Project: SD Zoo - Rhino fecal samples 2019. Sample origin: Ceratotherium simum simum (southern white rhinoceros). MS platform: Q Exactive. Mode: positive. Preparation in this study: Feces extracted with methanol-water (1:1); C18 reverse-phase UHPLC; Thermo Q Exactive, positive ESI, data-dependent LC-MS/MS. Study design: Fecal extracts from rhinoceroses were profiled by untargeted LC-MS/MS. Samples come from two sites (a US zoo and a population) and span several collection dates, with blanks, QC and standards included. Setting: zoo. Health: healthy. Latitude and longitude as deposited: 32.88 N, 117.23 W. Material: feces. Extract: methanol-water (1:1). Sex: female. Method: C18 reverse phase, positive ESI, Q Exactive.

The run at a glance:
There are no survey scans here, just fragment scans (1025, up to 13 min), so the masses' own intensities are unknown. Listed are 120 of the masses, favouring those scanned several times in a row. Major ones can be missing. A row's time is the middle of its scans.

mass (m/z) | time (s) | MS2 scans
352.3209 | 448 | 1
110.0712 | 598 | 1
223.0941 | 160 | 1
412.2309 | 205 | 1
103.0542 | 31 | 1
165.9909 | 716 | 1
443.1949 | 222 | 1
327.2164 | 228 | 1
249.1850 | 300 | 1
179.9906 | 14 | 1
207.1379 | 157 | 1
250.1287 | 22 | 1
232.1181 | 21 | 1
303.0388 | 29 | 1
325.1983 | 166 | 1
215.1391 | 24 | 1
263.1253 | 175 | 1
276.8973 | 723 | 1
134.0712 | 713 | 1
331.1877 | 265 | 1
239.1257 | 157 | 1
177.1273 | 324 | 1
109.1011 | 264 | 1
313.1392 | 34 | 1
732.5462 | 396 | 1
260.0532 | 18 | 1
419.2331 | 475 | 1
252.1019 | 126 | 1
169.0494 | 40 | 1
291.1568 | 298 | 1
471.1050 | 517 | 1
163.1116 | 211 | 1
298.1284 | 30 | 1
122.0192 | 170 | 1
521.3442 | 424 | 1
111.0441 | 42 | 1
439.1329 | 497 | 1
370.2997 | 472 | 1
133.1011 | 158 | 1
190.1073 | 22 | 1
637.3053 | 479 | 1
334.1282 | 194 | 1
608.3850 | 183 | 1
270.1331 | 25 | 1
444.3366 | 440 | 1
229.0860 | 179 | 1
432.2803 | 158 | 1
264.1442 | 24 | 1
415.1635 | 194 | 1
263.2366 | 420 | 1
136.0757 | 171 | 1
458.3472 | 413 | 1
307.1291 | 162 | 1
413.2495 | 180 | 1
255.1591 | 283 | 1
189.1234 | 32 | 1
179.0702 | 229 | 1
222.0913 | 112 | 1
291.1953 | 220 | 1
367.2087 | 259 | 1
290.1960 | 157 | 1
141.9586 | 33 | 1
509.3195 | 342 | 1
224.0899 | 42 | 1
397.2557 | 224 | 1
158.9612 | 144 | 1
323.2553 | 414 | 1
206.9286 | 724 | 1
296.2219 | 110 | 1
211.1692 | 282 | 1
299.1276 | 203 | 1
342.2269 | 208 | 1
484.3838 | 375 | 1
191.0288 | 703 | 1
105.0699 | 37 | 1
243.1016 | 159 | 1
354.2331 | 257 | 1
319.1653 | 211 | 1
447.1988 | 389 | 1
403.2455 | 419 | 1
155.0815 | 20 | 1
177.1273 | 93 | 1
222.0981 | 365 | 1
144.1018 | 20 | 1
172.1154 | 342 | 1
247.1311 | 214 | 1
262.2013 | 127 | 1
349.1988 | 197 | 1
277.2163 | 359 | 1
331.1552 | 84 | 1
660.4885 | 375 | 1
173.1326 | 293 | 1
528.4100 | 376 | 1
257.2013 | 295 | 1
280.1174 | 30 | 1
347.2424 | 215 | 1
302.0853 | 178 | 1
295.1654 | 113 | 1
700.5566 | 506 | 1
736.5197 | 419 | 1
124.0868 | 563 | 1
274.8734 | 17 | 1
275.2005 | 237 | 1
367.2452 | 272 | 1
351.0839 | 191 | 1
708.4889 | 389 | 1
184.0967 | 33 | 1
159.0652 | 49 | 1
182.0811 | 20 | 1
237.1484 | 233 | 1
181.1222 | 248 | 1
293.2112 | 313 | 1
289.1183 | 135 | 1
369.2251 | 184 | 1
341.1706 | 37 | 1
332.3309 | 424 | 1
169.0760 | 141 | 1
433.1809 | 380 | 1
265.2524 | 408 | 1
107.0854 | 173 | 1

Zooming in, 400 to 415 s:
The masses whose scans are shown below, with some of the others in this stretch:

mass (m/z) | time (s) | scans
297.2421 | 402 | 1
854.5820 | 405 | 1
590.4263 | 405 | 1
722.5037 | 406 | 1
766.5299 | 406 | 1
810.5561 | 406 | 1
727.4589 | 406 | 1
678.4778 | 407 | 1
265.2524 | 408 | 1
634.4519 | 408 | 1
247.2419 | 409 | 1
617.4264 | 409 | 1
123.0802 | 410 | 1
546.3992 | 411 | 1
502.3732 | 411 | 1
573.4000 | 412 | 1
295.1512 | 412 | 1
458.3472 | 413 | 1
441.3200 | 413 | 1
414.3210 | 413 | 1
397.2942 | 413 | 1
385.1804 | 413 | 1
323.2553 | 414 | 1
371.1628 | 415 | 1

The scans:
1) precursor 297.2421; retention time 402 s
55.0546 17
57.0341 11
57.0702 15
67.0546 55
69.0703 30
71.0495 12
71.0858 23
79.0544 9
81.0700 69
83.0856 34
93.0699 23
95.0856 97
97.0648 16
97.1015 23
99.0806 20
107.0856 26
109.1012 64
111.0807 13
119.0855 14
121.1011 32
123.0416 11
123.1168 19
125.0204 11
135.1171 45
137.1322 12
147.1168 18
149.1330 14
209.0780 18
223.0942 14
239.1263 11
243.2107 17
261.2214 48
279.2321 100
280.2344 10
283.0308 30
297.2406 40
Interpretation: A weak lead: FA 18:1;O2, C18H34O4, [M+H-H2O]+.
Peak formulas, by exact mass: m/z 55.0546 C4H7+; m/z 57.0341 C3H5O+; m/z 57.0702 C4H9+; m/z 67.0546 C5H7+; m/z 69.0703 C5H9+; m/z 71.0495 C4H7O+; m/z 71.0858 C5H11+; m/z 79.0544 C6H7+; m/z 81.0700 C6H9+; m/z 83.0856 C6H11+; m/z 93.0699 C7H9+; m/z 95.0856 C7H11+; m/z 97.0648 C6H9O+; m/z 97.1015 C7H13+; m/z 99.0806 C6H11O+; m/z 107.0856 C8H11+; m/z 109.1012 C8H13+; m/z 111.0807 C7H11O+; m/z 119.0855 C9H11+; m/z 121.1011 C9H13+; m/z 123.1168 C9H15+; m/z 135.1171 C10H15+; m/z 137.1322 C10H17+; m/z 147.1168 C11H15+; m/z 149.1330 C11H17+; m/z 243.2107 C18H27+ loss of 3 H2O; m/z 261.2214 C18H29O+ loss of 2 H2O; m/z 279.2321 C18H31O2+ loss of H2O; m/z 297.2406 C18H33O3+ (precursor)

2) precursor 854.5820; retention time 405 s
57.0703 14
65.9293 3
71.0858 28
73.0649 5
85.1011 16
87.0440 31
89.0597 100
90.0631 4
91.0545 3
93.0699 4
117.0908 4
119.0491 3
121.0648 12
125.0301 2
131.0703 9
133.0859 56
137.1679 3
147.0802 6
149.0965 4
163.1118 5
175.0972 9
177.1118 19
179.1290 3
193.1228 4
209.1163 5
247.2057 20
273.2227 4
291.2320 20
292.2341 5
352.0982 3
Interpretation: [M+NH4]+ of C43H80O15; a weak lead is CCCCCCCCCc1ccc(OCCOCCOCCOCCOCCOCCOCCOCCOCCOCCOCCOCCOCCOCCO)cc1 or something close to it. Likely class: Phenol ethers.
Candidates for C43H80O15 [M+NH4]+, with the chance of each: CCCCCCCCCc1ccc(OCCOCCOCCOCCOCCOCCOCCOCCOCCOCCOCCOCCOCCOCCO)cc1 (0.33); CCC(C)CCC(CC)c1ccc(OCCOCCOCCOCCOCCOCCOCCOCCOCCOCCOCCOCCOCCOCCO)cc1 (0.06); CCCCCCC(C)(C)c1ccc(OCCOCCOCCOCCOCCOCCOCCOCCOCCOCCOCCOCCOCCOCCO)cc1 (0.04); not listed (0.57)
Peak formulas, by exact mass: m/z 57.0703 C4H9+; m/z 71.0858 C5H11+; m/z 73.0649 C4H9O+; m/z 85.1011 C6H13+; m/z 87.0440 C4H7O2+; m/z 89.0597 C4H9O2+; m/z 121.0648 C8H9O+; m/z 131.0703 C6H11O3+; m/z 133.0859 C6H13O3+; m/z 147.0802 C10H11O+; m/z 163.1118 C11H15O+; m/z 175.0972 C8H15O4+; m/z 177.1118 C8H17O4+; m/z 209.1163 C12H17O3+; m/z 247.2057 C17H27O+; m/z 291.2320 C19H31O2+

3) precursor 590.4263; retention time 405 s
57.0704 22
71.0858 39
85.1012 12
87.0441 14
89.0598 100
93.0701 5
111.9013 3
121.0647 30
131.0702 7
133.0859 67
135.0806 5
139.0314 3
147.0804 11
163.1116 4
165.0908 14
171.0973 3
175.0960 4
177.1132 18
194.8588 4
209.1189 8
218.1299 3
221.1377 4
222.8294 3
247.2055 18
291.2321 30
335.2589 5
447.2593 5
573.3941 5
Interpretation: [M+NH4]+ of C31H56O9; a weak lead is CCCCCCCCCc1ccc(OCCOCCOCCOCCOCCOCCOCCOCCO)cc1 or something close to it. Likely class: Phenol ethers.
Candidates for C31H56O9 [M+NH4]+, with the chance of each: CCCCCCCCCc1ccc(OCCOCCOCCOCCOCCOCCOCCOCCO)cc1 (0.30); CCCCCCC(C)(C)c1ccc(OCCOCCOCCOCCOCCOCCOCCOCCO)cc1 (0.20); not listed (0.50)
Peak formulas, by exact mass: m/z 57.0704 C4H9+; m/z 71.0858 C5H11+; m/z 85.1012 C6H13+; m/z 87.0441 C4H7O2+; m/z 93.0701 C7H9+; m/z 121.0647 C8H9O+; m/z 131.0702 C6H11O3+; m/z 135.0806 C9H11O+; m/z 147.0804 C10H11O+; m/z 163.1116 C11H15O+; m/z 165.0908 C10H13O2+; m/z 247.2055 C17H27O+; m/z 291.2321 C19H31O2+; m/z 447.2593 C22H39O9+

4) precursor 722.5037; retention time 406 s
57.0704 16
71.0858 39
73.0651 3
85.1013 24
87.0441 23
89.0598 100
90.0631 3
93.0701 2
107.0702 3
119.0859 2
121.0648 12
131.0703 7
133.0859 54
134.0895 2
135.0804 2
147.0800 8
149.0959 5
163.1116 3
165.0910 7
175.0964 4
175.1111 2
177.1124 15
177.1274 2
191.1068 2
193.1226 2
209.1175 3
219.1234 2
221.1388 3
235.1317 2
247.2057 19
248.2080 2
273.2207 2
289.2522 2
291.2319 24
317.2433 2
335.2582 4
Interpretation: [M+NH4]+ of C37H68O12; a weak lead is CCCCCCCCCc1ccc(OCCOCCOCCOCCOCCOCCOCCOCCOCCOCCOCCO)cc1 or something close to it. Likely class: Phenol ethers.
Candidates for C37H68O12 [M+NH4]+, with the chance of each: CCCCCCCCCc1ccc(OCCOCCOCCOCCOCCOCCOCCOCCOCCOCCOCCO)cc1 (0.37); CCCCCCC(C)(C)c1ccc(OCCOCCOCCOCCOCCOCCOCCOCCOCCOCCOCCO)cc1 (0.11); CCC(C)CCC(CC)c1ccc(OCCOCCOCCOCCOCCOCCOCCOCCOCCOCCOCCO)cc1 (0.06); not listed (0.46)
Peak formulas, by exact mass: m/z 57.0704 C4H9+; m/z 71.0858 C5H11+; m/z 85.1013 C6H13+; m/z 87.0441 C4H7O2+; m/z 89.0598 C4H9O2+; m/z 121.0648 C8H9O+; m/z 131.0703 C6H11O3+; m/z 133.0859 C6H13O3+; m/z 147.0800 C10H11O+; m/z 149.0959 C10H13O+; m/z 165.0910 C10H13O2+; m/z 177.1124 C8H17O4+; m/z 247.2057 C17H27O+; m/z 291.2319 C19H31O2+

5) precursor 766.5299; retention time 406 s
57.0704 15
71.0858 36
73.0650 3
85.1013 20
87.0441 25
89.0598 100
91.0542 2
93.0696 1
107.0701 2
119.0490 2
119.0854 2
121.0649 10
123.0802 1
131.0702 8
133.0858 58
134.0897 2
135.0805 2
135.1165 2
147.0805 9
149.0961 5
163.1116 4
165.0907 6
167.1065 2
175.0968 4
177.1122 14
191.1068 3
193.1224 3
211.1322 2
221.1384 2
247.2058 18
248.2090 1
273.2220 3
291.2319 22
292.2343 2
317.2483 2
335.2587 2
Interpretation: [M+NH4]+ of C39H72O13; a weak lead is CCCCCCCCCc1ccc(OCCOCCOCCOCCOCCOCCOCCOCCOCCOCCOCCOCCO)cc1 or something close to it.
Candidates for C39H72O13 [M+NH4]+, with the chance of each: CCCCCCCCCc1ccc(OCCOCCOCCOCCOCCOCCOCCOCCOCCOCCOCCOCCO)cc1 (0.33); CCCCCCC(C)(C)c1ccc(OCCOCCOCCOCCOCCOCCOCCOCCOCCOCCOCCOCCO)cc1 (0.04); not listed (0.63)
Peak formulas, by exact mass: m/z 57.0704 C4H9+; m/z 71.0858 C5H11+; m/z 85.1013 C6H13+; m/z 87.0441 C4H7O2+; m/z 89.0598 C4H9O2+; m/z 121.0649 C8H9O+; m/z 131.0702 C6H11O3+; m/z 133.0858 C6H13O3+; m/z 147.0805 C10H11O+; m/z 149.0961 C10H13O+; m/z 165.0907 C10H13O2+; m/z 175.0968 C8H15O4+; m/z 177.1122 C8H17O4+; m/z 247.2058 C17H27O+; m/z 291.2319 C19H31O2+

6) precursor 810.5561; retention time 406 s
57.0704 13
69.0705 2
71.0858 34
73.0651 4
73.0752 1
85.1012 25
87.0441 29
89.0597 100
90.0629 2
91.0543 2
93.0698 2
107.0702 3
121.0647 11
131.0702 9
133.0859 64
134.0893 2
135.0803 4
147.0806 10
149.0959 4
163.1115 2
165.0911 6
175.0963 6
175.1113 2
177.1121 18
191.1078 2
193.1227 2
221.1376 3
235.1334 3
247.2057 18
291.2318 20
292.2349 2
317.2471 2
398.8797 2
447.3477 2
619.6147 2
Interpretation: [M+NH4]+ of C41H76O14; a weak lead is CCCCCCCCCc1ccc(OCCOCCOCCOCCOCCOCCOCCOCCOCCOCCOCCOCCOCCO)cc1 or something close to it.
Candidates for C41H76O14 [M+NH4]+, with the chance of each: CCCCCCCCCc1ccc(OCCOCCOCCOCCOCCOCCOCCOCCOCCOCCOCCOCCOCCO)cc1 (0.23); CCCCCCC(C)(C)c1ccc(OCCOCCOCCOCCOCCOCCOCCOCCOCCOCCOCCOCCOCCO)cc1 (0.05); CCC(C)CCC(CC)c1ccc(OCCOCCOCCOCCOCCOCCOCCOCCOCCOCCOCCOCCOCCO)cc1 (0.05); CCCCCC(C)(CC)c1ccc(OCCOCCOCCOCCOCCOCCOCCOCCOCCOCCOCCOCCOCCO)cc1 (0.03); not listed (0.64)
Peak formulas, by exact mass: m/z 57.0704 C4H9+; m/z 71.0858 C5H11+; m/z 85.1012 C6H13+; m/z 87.0441 C4H7O2+; m/z 89.0597 C4H9O2+; m/z 121.0647 C8H9O+; m/z 131.0702 C6H11O3+; m/z 133.0859 C6H13O3+; m/z 135.0803 C9H11O+; m/z 147.0806 C10H11O+; m/z 149.0959 C10H13O+; m/z 165.0911 C10H13O2+; m/z 175.0963 C8H15O4+; m/z 177.1121 C8H17O4+; m/z 247.2057 C17H27O+; m/z 291.2318 C19H31O2+

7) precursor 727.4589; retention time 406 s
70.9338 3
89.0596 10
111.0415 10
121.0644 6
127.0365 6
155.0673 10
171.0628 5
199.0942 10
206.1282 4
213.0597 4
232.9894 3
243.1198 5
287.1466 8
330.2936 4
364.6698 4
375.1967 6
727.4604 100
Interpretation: Comes out with scan 4, and together they fit one molecule, C37H68O12, as [M+NH4]+ there and [M+Na]+ here. [M+Na]+ of C37H68O12; a weak lead is CCCCCCCCCc1ccc(OCCOCCOCCOCCOCCOCCOCCOCCOCCOCCOCCO)cc1 or something close to it. Likely class: Phenol ethers. This ion alone may not settle the call.
Peak formulas, by exact mass: m/z 89.0596 C4H9O2+; m/z 111.0415 C4H8NaO2+; m/z 121.0644 C8H9O+; m/z 127.0365 C4H8NaO3+; m/z 155.0673 C6H12NaO3+; m/z 171.0628 C6H12NaO4+; m/z 199.0942 C8H16NaO4+; m/z 213.0597 C6H13O8+; m/z 243.1198 C10H20NaO5+; m/z 287.1466 C12H24NaO6+; m/z 375.1967 C25H27O3+; m/z 727.4604 C37H68NaO12+ (precursor)

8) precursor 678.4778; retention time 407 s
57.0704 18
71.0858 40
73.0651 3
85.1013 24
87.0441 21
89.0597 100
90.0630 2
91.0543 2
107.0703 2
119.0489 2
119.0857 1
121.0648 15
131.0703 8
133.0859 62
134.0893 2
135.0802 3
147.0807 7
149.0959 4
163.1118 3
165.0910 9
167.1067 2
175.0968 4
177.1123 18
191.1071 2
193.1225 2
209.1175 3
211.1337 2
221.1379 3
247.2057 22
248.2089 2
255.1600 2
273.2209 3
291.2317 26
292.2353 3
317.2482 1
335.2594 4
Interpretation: [M+NH4]+ of C35H64O11; a weak lead is CCCCCCCCCc1ccc(OCCOCCOCCOCCOCCOCCOCCOCCOCCOCCO)cc1 or something close to it. Likely class: Phenol ethers.
Candidates for C35H64O11 [M+NH4]+, with the chance of each: CCCCCCCCCc1ccc(OCCOCCOCCOCCOCCOCCOCCOCCOCCOCCO)cc1 (0.18); CCCCCCC(C)(C)c1ccc(OCCOCCOCCOCCOCCOCCOCCOCCOCCOCCO)cc1 (0.14); CC(C)CC(C)CC(C)c1ccc(OCCOCCOCCOCCOCCOCCOCCOCCOCCOCCO)cc1 (0.06); not listed (0.62)
Peak formulas, by exact mass: m/z 57.0704 C4H9+; m/z 71.0858 C5H11+; m/z 85.1013 C6H13+; m/z 87.0441 C4H7O2+; m/z 89.0597 C4H9O2+; m/z 121.0648 C8H9O+; m/z 131.0703 C6H11O3+; m/z 133.0859 C6H13O3+; m/z 147.0807 C10H11O+; m/z 149.0959 C10H13O+; m/z 165.0910 C10H13O2+; m/z 177.1123 C8H17O4+; m/z 247.2057 C17H27O+; m/z 291.2317 C19H31O2+

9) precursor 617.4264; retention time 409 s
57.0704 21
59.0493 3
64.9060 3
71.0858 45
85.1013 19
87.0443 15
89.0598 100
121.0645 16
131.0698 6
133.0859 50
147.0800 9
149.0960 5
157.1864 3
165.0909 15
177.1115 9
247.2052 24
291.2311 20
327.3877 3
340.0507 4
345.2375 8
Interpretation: Likely Nonoxynol-9, CCCCCCCCCc1ccc(OCCOCCOCCOCCOCCOCCOCCOCCOCCO)cc1 (C33H60O10, [M+H]+). Likely class: Phenol ethers.
Candidates for C33H60O10 [M+H]+, with the chance of each: Nonoxynol-9, CCCCCCCCCc1ccc(OCCOCCOCCOCCOCCOCCOCCOCCOCCO)cc1 (0.75); CCC(C)CC(C)(CC)c1ccc(OCCOCCOCCOCCOCCOCCOCCOCCOCCO)cc1 (0.04); not listed (0.21)
Peak formulas, by exact mass: m/z 57.0704 C4H9+ from *CCCC; m/z 71.0858 C5H11+ from *CCCCC; m/z 85.1013 C6H13+ from *CCCCCC; m/z 87.0443 C4H7O2+; m/z 89.0598 C4H9O2+ from *CCOCCO; m/z 121.0645 C8H9O+; m/z 131.0698 C6H11O3+; m/z 133.0859 C6H13O3+ from *CCOCCOCCO; m/z 147.0800 C10H11O+; m/z 149.0960 C10H13O+; m/z 165.0909 C10H13O2+; m/z 177.1115 C8H17O4+ from *CCOCCOCCOCCO; m/z 247.2052 C17H27O+ from *CCOc1ccc(CCCCCCCCC)cc1; m/z 291.2311 C19H31O2+ from *CCOCCOc1ccc(CCCCCCCCC)cc1

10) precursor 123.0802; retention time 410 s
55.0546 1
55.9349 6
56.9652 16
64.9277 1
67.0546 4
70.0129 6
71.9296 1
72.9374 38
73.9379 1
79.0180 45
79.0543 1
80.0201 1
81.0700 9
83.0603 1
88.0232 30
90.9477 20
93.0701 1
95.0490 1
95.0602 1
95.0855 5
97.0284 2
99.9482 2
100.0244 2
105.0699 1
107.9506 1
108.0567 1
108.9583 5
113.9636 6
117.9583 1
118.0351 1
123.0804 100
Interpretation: Composition C8H11O+; not identified further. Possibly formed in the source.

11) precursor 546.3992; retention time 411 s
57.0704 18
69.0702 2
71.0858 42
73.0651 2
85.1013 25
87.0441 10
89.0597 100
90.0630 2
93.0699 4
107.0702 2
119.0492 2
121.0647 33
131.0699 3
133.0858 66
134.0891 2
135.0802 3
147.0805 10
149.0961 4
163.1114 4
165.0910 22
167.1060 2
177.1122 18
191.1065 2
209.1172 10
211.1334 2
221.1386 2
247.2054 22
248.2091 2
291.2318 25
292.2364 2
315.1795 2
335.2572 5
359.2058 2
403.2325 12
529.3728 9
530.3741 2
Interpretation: [M+NH4]+ of C29H52O8; a weak lead is CCCCCCCCCc1ccc(OCCOCCOCCOCCOCCOCCOCCO)cc1 or something close to it. Likely class: Benzene and substituted derivatives.
Candidates for C29H52O8 [M+NH4]+, with the chance of each: CCCCCCCCCc1ccc(OCCOCCOCCOCCOCCOCCOCCO)cc1 (0.22); CCCCCCC(C)(C)c1ccc(OCCOCCOCCOCCOCCOCCOCCO)cc1 (0.18); not listed (0.60)
Peak formulas, by exact mass: m/z 57.0704 C4H9+; m/z 71.0858 C5H11+; m/z 85.1013 C6H13+; m/z 87.0441 C4H7O2+; m/z 121.0647 C8H9O+; m/z 147.0805 C10H11O+; m/z 149.0961 C10H13O+; m/z 165.0910 C10H13O2+; m/z 209.1172 C12H17O3+; m/z 247.2054 C17H27O+; m/z 291.2318 C19H31O2+; m/z 403.2325 C20H35O8+; m/z 529.3728 C29H53O8+ loss of NH3

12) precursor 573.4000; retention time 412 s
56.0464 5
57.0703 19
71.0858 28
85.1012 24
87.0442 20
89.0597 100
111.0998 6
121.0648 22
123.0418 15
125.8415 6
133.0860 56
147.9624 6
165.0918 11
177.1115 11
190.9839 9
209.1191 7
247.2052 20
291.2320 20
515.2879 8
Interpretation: [M+H]+ of C31H56O9; a weak lead is CCCCCCCCCc1ccc(OCCOCCOCCOCCOCCOCCOCCOCCO)cc1 or something close to it. Likely class: Phenol ethers.
Candidates for C31H56O9 [M+H]+, with the chance of each: CCCCCCCCCc1ccc(OCCOCCOCCOCCOCCOCCOCCOCCO)cc1 (0.36); CCCCCCC(C)(C)c1ccc(OCCOCCOCCOCCOCCOCCOCCOCCO)cc1 (0.04); CCCCC(CCCC)c1ccc(OCCOCCOCCOCCOCCOCCOCCOCCO)cc1 (0.03); not listed (0.57)
Peak formulas, by exact mass: m/z 57.0703 C4H9+; m/z 71.0858 C5H11+; m/z 85.1012 C6H13+; m/z 87.0442 C4H7O2+; m/z 121.0648 C8H9O+; m/z 165.0918 C10H13O2+; m/z 247.2052 C17H27O+; m/z 291.2320 C19H31O2+

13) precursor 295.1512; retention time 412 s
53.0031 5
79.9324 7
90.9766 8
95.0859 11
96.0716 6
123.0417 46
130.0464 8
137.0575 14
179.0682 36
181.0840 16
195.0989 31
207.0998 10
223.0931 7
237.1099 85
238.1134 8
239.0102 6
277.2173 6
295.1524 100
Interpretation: Likely formula C14H24O5 ([M+Na]+, ion C14H24NaO5+).
Candidates for C14H24O5 [M+Na]+, with the chance of each: CC(CC1COC(C)(C)O1)C1OC(C)(C)OC1C=O (0.10); CC=CC1OC(C)(C)OC1C(O)C1COC(C)(C)O1 (0.05); not listed (0.85)
Peak formulas, by exact mass: m/z 53.0031 C3HO+; m/z 95.0859 C7H11+; m/z 123.0417 C5H8NaO2+; m/z 137.0575 C6H10NaO2+; m/z 179.0682 C8H12NaO3+; m/z 181.0840 C8H14NaO3+; m/z 195.0989 C9H16NaO3+; m/z 207.0998 C10H16NaO3+ loss of C4H8O2; m/z 237.1099 C11H18NaO4+ loss of C3H6O; m/z 295.1524 C14H24NaO5+ (precursor)

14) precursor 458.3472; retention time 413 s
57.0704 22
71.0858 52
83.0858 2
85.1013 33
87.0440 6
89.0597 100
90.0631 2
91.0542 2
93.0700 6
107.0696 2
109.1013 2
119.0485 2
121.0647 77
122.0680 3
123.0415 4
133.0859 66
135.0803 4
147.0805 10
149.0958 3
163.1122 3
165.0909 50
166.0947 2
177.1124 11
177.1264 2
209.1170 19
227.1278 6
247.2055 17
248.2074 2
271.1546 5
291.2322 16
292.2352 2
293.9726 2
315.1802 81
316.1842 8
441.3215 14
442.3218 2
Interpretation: Likely formula C25H44O6 ([M+NH4]+, ion C25H48NO6+). Likely class: Benzene and substituted derivatives.
Candidates for C25H44O6 [M+NH4]+, with the chance of each: CCCCCCC(C)(C)c1ccc(OCCOCCOCCOCCOCCO)cc1 (0.28); CCCCCCCCCc1ccc(OCCOCCOCCOCCOCCO)cc1 (0.14); not listed (0.58)
Peak formulas, by exact mass: m/z 57.0704 C4H9+; m/z 71.0858 C5H11+; m/z 85.1013 C6H13+; m/z 87.0440 C4H7O2+; m/z 93.0700 C7H9+; m/z 121.0647 C8H9O+; m/z 147.0805 C10H11O+; m/z 165.0909 C10H13O2+; m/z 209.1170 C12H17O3+; m/z 227.1278 C12H19O4+; m/z 247.2055 C17H27O+; m/z 271.1546 C14H23O5+; m/z 315.1802 C16H27O6+; m/z 441.3215 C25H45O6+ loss of NH3

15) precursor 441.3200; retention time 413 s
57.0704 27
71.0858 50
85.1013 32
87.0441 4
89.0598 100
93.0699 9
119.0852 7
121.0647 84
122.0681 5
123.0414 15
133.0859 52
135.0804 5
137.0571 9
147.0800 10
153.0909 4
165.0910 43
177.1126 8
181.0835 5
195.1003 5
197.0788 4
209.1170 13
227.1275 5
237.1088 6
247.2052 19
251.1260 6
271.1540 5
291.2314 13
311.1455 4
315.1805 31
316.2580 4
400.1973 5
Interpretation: Elutes with scan 14, and together they fit one molecule, C25H44O6, as [M+NH4]+ there and [M+H]+ here. [M+H]+ of C25H44O6; a weak lead is CCCCCCC(C)(C)c1ccc(OCCOCCOCCOCCOCCO)cc1 or something close to it.
Candidates for C25H44O6 [M+H]+, with the chance of each: CCCCCCC(C)(C)c1ccc(OCCOCCOCCOCCOCCO)cc1 (0.18); CCCCCCCCCc1ccc(OCCOCCOCCOCCOCCO)cc1 (0.13); not listed (0.69)
Peak formulas, by exact mass: m/z 57.0704 C4H9+; m/z 71.0858 C5H11+; m/z 85.1013 C6H13+; m/z 87.0441 C4H7O2+; m/z 93.0699 C7H9+; m/z 119.0852 C9H11+; m/z 121.0647 C8H9O+; m/z 135.0804 C9H11O+; m/z 147.0800 C10H11O+; m/z 153.0909 C9H13O2+; m/z 165.0910 C10H13O2+; m/z 209.1170 C12H17O3+; m/z 227.1275 C12H19O4+; m/z 247.2052 C17H27O+; m/z 271.1540 C14H23O5+; m/z 291.2314 C19H31O2+; m/z 315.1805 C16H27O6+

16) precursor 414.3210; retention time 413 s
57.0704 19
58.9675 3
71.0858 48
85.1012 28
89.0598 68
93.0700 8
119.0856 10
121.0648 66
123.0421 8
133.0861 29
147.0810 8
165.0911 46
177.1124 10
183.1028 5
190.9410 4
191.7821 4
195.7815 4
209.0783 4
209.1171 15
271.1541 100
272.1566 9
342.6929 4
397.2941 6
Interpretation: [M+NH4]+ of C23H40O5; a weak lead is nonoxynol 4, CCCCCCCCCc1ccc(OCCOCCOCCOCCO)cc1 or something close to it.
Peak formulas, by exact mass: m/z 57.0704 C4H9+; m/z 71.0858 C5H11+; m/z 85.1012 C6H13+; m/z 93.0700 C7H9+; m/z 119.0856 C9H11+; m/z 121.0648 C8H9O+; m/z 147.0810 C10H11O+; m/z 165.0911 C10H13O2+; m/z 209.1171 C12H17O3+; m/z 271.1541 C14H23O5+; m/z 397.2941 C23H41O5+ loss of NH3

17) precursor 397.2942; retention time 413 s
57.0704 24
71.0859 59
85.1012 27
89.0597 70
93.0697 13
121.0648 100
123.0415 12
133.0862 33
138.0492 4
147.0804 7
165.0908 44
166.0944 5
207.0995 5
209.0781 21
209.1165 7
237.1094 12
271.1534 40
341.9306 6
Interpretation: Elutes with scan 16, and the two masses fit one molecule, C23H40O5, as [M+NH4]+ there and [M+H]+ here. So this ion is probably C23H41O5+.
Candidates for C23H40O5 [M+H]+, with the chance of each: CCCCCCC(C)(C)c1ccc(OCCOCCOCCOCCO)cc1 (0.17); nonoxynol 4, CCCCCCCCCc1ccc(OCCOCCOCCOCCO)cc1 (0.15); not listed (0.68)
Peak formulas, by exact mass: m/z 57.0704 C4H9+; m/z 71.0859 C5H11+; m/z 85.1012 C6H13+; m/z 93.0697 C7H9+; m/z 121.0648 C8H9O+; m/z 147.0804 C10H11O+; m/z 165.0908 C10H13O2+; m/z 209.1165 C12H17O3+; m/z 271.1534 C14H23O5+

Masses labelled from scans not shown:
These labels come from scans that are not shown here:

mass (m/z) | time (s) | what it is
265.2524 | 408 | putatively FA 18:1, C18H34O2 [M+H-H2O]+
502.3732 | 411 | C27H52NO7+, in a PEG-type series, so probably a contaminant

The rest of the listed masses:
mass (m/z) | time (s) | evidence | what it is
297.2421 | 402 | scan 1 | tentatively FA 18:1;O2, C18H34O4 [M+H-H2O]+
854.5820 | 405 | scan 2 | tentatively CCCCCCCCCc1ccc(OCCOCCOCCOCCOCCOCCOCCOCCOCCOCCOCCOCCOCCOCCO)cc1 or an isomer, C43H80O15 [M+NH4]+, usually a lab contaminant
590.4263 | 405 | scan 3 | tentatively CCCCCCCCCc1ccc(OCCOCCOCCOCCOCCOCCOCCOCCO)cc1 or an isomer, C31H56O9 [M+NH4]+, usually a lab contaminant
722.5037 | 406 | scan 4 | tentatively CCCCCCCCCc1ccc(OCCOCCOCCOCCOCCOCCOCCOCCOCCOCCOCCO)cc1 or an isomer, C37H68O12 [M+NH4]+, usually a lab contaminant
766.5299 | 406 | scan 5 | tentatively CCCCCCCCCc1ccc(OCCOCCOCCOCCOCCOCCOCCOCCOCCOCCOCCOCCO)cc1 or an isomer, C39H72O13 [M+NH4]+, usually a lab contaminant
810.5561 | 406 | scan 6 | tentatively CCCCCCCCCc1ccc(OCCOCCOCCOCCOCCOCCOCCOCCOCCOCCOCCOCCOCCO)cc1 or an isomer, C41H76O14 [M+NH4]+, usually a lab contaminant
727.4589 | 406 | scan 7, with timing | probably [M+Na]+ of the molecule that gives 722.5037 (C37H68O12), usually a lab contaminant
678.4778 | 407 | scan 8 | tentatively CCCCCCCCCc1ccc(OCCOCCOCCOCCOCCOCCOCCOCCOCCOCCO)cc1 or an isomer, C35H64O11 [M+NH4]+, usually a lab contaminant
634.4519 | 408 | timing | probably [M+NH4]+ of the molecule that gives 617.4264 (likely Nonoxynol-9), usually a lab contaminant
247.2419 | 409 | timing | probably [M+H-2H2O]+ of the molecule that gives 265.2524 (putatively FA 18:1)
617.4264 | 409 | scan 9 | likely Nonoxynol-9, C33H60O10 [M+H]+, usually a lab contaminant
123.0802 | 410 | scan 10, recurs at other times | probably C8H11O+ (perhaps background, or a peak's tail)
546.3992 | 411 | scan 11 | tentatively CCCCCCCCCc1ccc(OCCOCCOCCOCCOCCOCCOCCO)cc1 or an isomer, C29H52O8 [M+NH4]+, usually a lab contaminant
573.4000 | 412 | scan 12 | tentatively CCCCCCCCCc1ccc(OCCOCCOCCOCCOCCOCCOCCOCCO)cc1 or an isomer, C31H56O9 [M+H]+, usually a lab contaminant
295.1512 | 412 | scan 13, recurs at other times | probably C14H24O5 [M+Na]+ (perhaps background, or a peak's tail)
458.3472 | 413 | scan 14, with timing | probably [M+NH4]+ of the molecule that gives 441.3200 (tentatively CCCCCCC(C)(C)c1ccc(OCCOCCOCCOCCOCCO)cc1 or an isomer), usually a lab contaminant
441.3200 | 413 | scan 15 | tentatively CCCCCCC(C)(C)c1ccc(OCCOCCOCCOCCOCCO)cc1 or an isomer, C25H44O6 [M+H]+, usually a lab contaminant
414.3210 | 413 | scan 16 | tentatively nonoxynol 4 or an isomer, C23H40O5 [M+NH4]+, usually a lab contaminant
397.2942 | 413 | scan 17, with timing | probably [M+H]+ of the molecule that gives 414.3210 (tentatively nonoxynol 4 or an isomer), usually a lab contaminant
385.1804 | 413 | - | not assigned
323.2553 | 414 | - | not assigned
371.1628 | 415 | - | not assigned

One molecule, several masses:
- At 406 s, 2 masses probably come from one molecule, tentatively CCCCCCCCCc1ccc(OCCOCCOCCOCCOCCOCCOCCOCCOCCOCCOCCO)cc1 or an isomer (C37H68O12), usually a lab contaminant: 722.5037 [M+NH4]+ and 727.4589 [M+Na]+.
- At 408 s, 2 masses probably come from one molecule, putatively FA 18:1 (C18H34O2): 265.2524 [M+H-H2O]+ and 247.2419 [M+H-2H2O]+.
- At 409 s, 2 masses probably come from one molecule, likely Nonoxynol-9 (C33H60O10), usually a lab contaminant: 617.4264 [M+H]+ and 634.4519 [M+NH4]+.
- At 413 s, 2 masses probably come from one molecule, tentatively CCCCCCC(C)(C)c1ccc(OCCOCCOCCOCCOCCO)cc1 or an isomer (C25H44O6), usually a lab contaminant: 441.3200 [M+H]+ and 458.3472 [M+NH4]+.
- At 413 s, 2 masses probably come from one molecule, tentatively nonoxynol 4 or an isomer (C23H40O5), usually a lab contaminant: 414.3210 [M+NH4]+ and 397.2942 [M+H]+.